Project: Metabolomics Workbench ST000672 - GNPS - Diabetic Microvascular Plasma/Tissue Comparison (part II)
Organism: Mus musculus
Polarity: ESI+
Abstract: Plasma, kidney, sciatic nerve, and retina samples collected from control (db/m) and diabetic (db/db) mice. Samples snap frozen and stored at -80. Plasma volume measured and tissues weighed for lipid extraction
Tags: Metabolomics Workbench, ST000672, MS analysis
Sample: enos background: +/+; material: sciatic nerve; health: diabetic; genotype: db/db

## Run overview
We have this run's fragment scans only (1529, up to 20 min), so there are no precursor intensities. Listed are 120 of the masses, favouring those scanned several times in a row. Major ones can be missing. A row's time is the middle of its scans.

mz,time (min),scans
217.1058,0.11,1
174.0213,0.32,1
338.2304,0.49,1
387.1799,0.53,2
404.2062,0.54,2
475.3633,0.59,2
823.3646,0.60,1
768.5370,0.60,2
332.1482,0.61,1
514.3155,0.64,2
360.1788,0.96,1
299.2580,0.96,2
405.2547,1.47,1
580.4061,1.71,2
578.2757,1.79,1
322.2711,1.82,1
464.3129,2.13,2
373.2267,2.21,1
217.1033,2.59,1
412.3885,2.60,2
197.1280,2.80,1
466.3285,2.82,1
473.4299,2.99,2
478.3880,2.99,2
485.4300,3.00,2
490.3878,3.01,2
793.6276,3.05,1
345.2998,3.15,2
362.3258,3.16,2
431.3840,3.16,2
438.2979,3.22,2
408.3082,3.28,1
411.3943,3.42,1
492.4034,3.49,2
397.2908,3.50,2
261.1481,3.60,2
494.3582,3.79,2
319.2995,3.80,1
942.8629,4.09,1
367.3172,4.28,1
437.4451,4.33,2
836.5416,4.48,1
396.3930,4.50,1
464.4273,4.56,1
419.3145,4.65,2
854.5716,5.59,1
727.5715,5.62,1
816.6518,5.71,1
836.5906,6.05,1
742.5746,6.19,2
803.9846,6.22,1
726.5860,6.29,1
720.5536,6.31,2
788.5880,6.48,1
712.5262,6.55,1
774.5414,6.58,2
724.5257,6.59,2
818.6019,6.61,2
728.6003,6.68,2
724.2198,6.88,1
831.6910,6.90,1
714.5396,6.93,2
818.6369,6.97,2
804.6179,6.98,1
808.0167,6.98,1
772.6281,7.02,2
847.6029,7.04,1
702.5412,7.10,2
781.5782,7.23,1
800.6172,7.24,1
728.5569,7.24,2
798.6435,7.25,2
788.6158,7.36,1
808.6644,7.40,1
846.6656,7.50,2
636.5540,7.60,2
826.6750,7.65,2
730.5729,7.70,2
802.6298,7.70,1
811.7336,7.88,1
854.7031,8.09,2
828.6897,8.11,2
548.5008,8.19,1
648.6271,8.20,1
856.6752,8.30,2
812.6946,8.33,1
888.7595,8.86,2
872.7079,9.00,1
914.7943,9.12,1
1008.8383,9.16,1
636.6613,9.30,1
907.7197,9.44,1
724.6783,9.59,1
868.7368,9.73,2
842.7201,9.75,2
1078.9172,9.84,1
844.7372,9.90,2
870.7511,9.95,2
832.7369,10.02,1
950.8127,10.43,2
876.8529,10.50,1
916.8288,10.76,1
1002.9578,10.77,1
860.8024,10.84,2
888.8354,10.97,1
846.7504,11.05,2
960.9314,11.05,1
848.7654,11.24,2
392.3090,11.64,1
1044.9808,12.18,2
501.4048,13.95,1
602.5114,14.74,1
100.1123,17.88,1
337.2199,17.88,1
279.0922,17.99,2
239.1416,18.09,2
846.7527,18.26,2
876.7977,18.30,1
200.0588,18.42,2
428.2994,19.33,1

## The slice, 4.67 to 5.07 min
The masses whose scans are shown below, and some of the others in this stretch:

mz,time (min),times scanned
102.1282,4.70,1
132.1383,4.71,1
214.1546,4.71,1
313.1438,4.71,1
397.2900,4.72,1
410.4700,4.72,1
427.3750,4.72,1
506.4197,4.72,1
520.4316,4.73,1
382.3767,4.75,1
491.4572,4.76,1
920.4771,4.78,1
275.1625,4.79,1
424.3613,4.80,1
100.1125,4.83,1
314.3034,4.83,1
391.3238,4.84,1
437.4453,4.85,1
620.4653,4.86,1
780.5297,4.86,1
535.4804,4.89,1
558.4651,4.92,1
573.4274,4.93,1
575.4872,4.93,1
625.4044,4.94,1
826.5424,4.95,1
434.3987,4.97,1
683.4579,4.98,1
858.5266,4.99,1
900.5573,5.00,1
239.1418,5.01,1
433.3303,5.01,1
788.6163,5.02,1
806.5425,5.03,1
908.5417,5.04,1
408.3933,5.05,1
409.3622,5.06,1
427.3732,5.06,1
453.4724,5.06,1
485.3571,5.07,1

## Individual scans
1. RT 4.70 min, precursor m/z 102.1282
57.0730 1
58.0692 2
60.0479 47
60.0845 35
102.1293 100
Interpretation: Best ion formula, uncertain: C6H16N+.

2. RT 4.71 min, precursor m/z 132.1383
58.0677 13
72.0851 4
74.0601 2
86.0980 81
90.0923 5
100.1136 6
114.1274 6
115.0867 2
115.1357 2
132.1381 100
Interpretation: Mass differences fit C2H6O to 86.0980. Best ion formula, uncertain: C7H18NO+. This scan alone may not settle the call.

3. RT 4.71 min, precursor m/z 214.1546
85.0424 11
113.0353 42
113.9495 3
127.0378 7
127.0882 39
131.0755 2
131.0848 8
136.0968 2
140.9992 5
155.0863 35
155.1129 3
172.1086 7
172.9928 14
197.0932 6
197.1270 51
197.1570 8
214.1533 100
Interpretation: Mass differences fit C3H6 to 172.1086.

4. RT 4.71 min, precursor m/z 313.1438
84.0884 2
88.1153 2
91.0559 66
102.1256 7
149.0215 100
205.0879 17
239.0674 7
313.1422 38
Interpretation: Ion formula C19H21O4+; adduct and structure open. This scan alone may not settle the call. Much of the strong signal is not assigned to this ion.

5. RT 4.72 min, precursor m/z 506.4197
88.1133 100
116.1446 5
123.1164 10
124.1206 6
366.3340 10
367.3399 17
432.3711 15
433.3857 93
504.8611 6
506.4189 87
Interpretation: Low-mass fragments fit 123.1164 C9H15+, 88.1133 C5H14N+.

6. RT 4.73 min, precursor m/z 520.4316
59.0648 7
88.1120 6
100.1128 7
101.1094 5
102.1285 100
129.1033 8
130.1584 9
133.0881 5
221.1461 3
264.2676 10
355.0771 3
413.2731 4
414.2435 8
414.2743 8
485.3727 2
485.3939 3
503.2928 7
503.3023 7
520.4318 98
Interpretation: Low-mass fragments fit 130.1584 C8H20N+, 129.1033 C6H13N2O+, 102.1285 C6H16N+, 100.1128 C6H14N+, 88.1120 C5H14N+. Candidate ion formulas, none certain: C32H58NO4+, score 0.23.

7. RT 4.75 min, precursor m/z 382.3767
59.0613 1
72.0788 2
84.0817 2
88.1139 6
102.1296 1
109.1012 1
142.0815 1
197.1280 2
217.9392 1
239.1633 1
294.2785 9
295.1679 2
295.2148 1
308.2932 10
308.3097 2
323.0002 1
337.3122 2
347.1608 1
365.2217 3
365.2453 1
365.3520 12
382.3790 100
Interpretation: Mass differences fit NH3 to 365.3520. Best ion formula, uncertain: C23H48N3O+. This scan alone may not settle the call.

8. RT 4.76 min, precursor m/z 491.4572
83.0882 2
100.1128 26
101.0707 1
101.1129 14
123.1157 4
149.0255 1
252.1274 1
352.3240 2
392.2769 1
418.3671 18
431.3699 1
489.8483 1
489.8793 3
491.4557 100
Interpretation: Tentatively CCCCCCCCCCCCCCCCCCC1CC(=O)N(C2CC(C)(C)NC(C)(C)C2)C1=O or a related isomer (C31H58N2O2, [M+H]+).

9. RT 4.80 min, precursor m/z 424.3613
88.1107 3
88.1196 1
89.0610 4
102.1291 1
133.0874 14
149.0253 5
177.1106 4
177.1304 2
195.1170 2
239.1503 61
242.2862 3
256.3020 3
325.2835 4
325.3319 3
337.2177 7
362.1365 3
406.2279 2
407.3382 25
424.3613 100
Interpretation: Mass differences fit NH3 to 407.3382. Best ion formula, uncertain: C22H50NO6+. This spectrum alone may not be enough to confirm it.
Structure candidates for C22H46O6 [M+NH4]+, most likely first:
- Laureth-5, CCCCCCCCCCCCOCCOCCOCCOCCOCCO 46%
- not listed 54%

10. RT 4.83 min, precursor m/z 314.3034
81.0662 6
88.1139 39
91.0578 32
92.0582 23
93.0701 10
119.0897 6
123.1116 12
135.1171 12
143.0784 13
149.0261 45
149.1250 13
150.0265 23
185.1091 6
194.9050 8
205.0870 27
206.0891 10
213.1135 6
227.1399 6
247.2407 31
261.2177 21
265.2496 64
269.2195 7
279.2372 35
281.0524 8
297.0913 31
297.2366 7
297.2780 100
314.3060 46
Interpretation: Mass differences fit NH3 to 297.2780. Best ion formula, uncertain: C19H40NO2+. This scan alone may not settle the call.

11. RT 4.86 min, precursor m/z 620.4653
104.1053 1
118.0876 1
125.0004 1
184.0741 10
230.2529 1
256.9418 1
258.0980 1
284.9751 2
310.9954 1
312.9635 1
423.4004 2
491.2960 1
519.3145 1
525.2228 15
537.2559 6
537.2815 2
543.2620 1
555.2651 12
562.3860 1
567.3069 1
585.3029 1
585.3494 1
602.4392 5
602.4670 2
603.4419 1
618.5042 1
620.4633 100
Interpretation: Best ion formula, uncertain: C33H67NO7P+.

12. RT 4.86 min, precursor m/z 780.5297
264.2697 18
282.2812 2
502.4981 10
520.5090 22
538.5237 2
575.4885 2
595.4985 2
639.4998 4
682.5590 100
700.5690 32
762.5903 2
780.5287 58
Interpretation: C40H78NO11S+; most likely C40H77NO11S as [M+H]+. No structure assigned.

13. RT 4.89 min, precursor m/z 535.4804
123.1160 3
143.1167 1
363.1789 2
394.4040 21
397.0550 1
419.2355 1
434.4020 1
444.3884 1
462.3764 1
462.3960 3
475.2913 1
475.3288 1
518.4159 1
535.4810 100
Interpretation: Candidate ion formulas, none certain: C33H63N2O3+, score 0.33.

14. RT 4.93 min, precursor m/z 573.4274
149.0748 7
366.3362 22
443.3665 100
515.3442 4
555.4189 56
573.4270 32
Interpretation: C31H61N2O5S+; most likely C31H60N2O5S as [M+H]+. No structure assigned. Class: Fatty Acyls.
Structure candidates for C31H60N2O5S [M+H]+, most likely first:
- CCCCCCCCCCCCCCCCCCCC(=O)SCCNC(=O)CCNC(=O)C(O)C(C)(C)CO (in silico) 21%
- not listed 79%

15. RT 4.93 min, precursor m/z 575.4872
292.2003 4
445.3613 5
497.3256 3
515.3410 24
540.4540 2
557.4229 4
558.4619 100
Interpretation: Mass differences fit NH3 to 558.4619. Best ion formula, uncertain: C34H63N4O3+.
Structure candidates for C34H59N3O3 [M+NH4]+, most likely first:
- CCCCCCCCCCCCCCCCCC(=O)Nc1cc(C(=O)NCCCC)cc(C(=O)NCCCC)c1 (in silico) 13%
- not listed 87%

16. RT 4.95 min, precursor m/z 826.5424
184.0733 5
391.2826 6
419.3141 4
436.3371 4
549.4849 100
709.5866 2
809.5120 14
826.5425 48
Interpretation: Level 3: PI 32:1 | C41H77O13P | [M+NH4]+.

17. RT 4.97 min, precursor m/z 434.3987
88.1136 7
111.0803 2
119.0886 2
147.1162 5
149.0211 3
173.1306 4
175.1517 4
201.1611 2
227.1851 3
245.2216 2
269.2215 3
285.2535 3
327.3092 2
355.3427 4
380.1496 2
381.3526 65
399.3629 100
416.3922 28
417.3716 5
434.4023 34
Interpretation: Ion formula C28H52NO2+; adduct and structure open. Class: Steroids and steroid derivatives.

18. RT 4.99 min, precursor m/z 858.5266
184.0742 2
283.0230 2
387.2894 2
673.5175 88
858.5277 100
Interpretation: Fragments are those of a phosphatidylserine. Mass fits PS 42:9, C48H76NO10P, as [M+H]+. Only the total of carbons and double bonds is known.

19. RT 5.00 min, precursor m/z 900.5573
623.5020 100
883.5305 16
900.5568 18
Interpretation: C47H83NO13P+; most likely C47H79O13P as [M+NH4]+. No structure assigned.

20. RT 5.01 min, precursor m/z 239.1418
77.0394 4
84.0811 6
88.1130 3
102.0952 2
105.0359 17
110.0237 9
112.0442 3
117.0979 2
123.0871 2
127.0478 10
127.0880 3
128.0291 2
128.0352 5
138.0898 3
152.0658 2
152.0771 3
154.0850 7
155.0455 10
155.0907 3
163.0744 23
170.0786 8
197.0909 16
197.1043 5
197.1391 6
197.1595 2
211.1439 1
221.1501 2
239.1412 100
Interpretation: Low-mass fragments fit 128.0352 C5H6NO3+, 88.1130 C5H14N+, 77.0394 C6H5+.

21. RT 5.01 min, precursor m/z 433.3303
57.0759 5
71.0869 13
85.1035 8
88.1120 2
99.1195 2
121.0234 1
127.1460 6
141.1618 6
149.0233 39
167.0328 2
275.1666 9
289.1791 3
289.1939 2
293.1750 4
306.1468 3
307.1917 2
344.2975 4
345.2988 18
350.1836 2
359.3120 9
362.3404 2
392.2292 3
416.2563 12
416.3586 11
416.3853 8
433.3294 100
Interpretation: Ion formula C27H45O4+; adduct and structure open. This scan alone may not settle the call.

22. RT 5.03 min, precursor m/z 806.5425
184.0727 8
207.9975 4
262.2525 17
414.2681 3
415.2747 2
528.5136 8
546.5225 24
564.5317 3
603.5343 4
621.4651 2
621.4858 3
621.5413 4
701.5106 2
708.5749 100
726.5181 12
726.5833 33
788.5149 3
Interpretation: Assigned product ions: 546.5225 C36H68NO2+, 528.5136 C36H66NO+, 262.2525 C18H32N+. Ion formula C42H80NO11S+; adduct and structure open.

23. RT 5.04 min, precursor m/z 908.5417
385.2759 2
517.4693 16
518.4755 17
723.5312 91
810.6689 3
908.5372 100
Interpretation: Lipid: PS 46:12 (C52H78NO10P, [M+H]+).

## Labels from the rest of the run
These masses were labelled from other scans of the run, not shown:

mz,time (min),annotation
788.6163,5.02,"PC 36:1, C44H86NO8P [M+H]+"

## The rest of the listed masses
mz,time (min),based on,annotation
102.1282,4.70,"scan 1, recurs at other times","tentatively C6H16N+ (perhaps background, or a peak's tail)"
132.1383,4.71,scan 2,tentatively C7H18NO+
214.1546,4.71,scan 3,unknown
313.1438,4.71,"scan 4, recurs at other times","probably C19H21O4+ (the spectrum may be mixed) (perhaps background, or a peak's tail)"
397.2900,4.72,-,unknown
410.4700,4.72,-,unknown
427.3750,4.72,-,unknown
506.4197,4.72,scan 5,unknown
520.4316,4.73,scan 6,unknown
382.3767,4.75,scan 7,tentatively C23H48N3O+
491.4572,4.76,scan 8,"tentatively CCCCCCCCCCCCCCCCCCC1CC(=O)N(C2CC(C)(C)NC(C)(C)C2)C1=O or an isomer, C31H58N2O2 [M+H]+, usually a lab contaminant"
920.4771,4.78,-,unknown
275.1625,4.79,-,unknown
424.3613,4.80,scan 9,tentatively C22H50NO6+
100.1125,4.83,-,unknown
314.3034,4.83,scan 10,tentatively C19H40NO2+
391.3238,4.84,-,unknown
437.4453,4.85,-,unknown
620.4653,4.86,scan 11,tentatively C33H67NO7P+
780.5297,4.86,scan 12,probably C40H77NO11S [M+H]+
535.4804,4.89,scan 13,unknown
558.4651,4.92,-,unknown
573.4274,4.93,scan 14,probably C31H60N2O5S [M+H]+
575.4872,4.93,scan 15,tentatively C34H63N4O3+
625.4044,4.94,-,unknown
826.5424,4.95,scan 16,"PI 32:1, C41H77O13P [M+NH4]+"
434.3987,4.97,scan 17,C28H52NO2+
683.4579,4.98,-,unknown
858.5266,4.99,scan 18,"PS 42:9, C48H76NO10P [M+H]+"
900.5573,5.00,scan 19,probably C47H79O13P [M+NH4]+
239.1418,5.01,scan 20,unknown
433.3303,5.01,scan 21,probably C27H45O4+
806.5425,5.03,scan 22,probably C42H80NO11S+
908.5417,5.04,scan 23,"PS 46:12, C52H78NO10P [M+H]+"
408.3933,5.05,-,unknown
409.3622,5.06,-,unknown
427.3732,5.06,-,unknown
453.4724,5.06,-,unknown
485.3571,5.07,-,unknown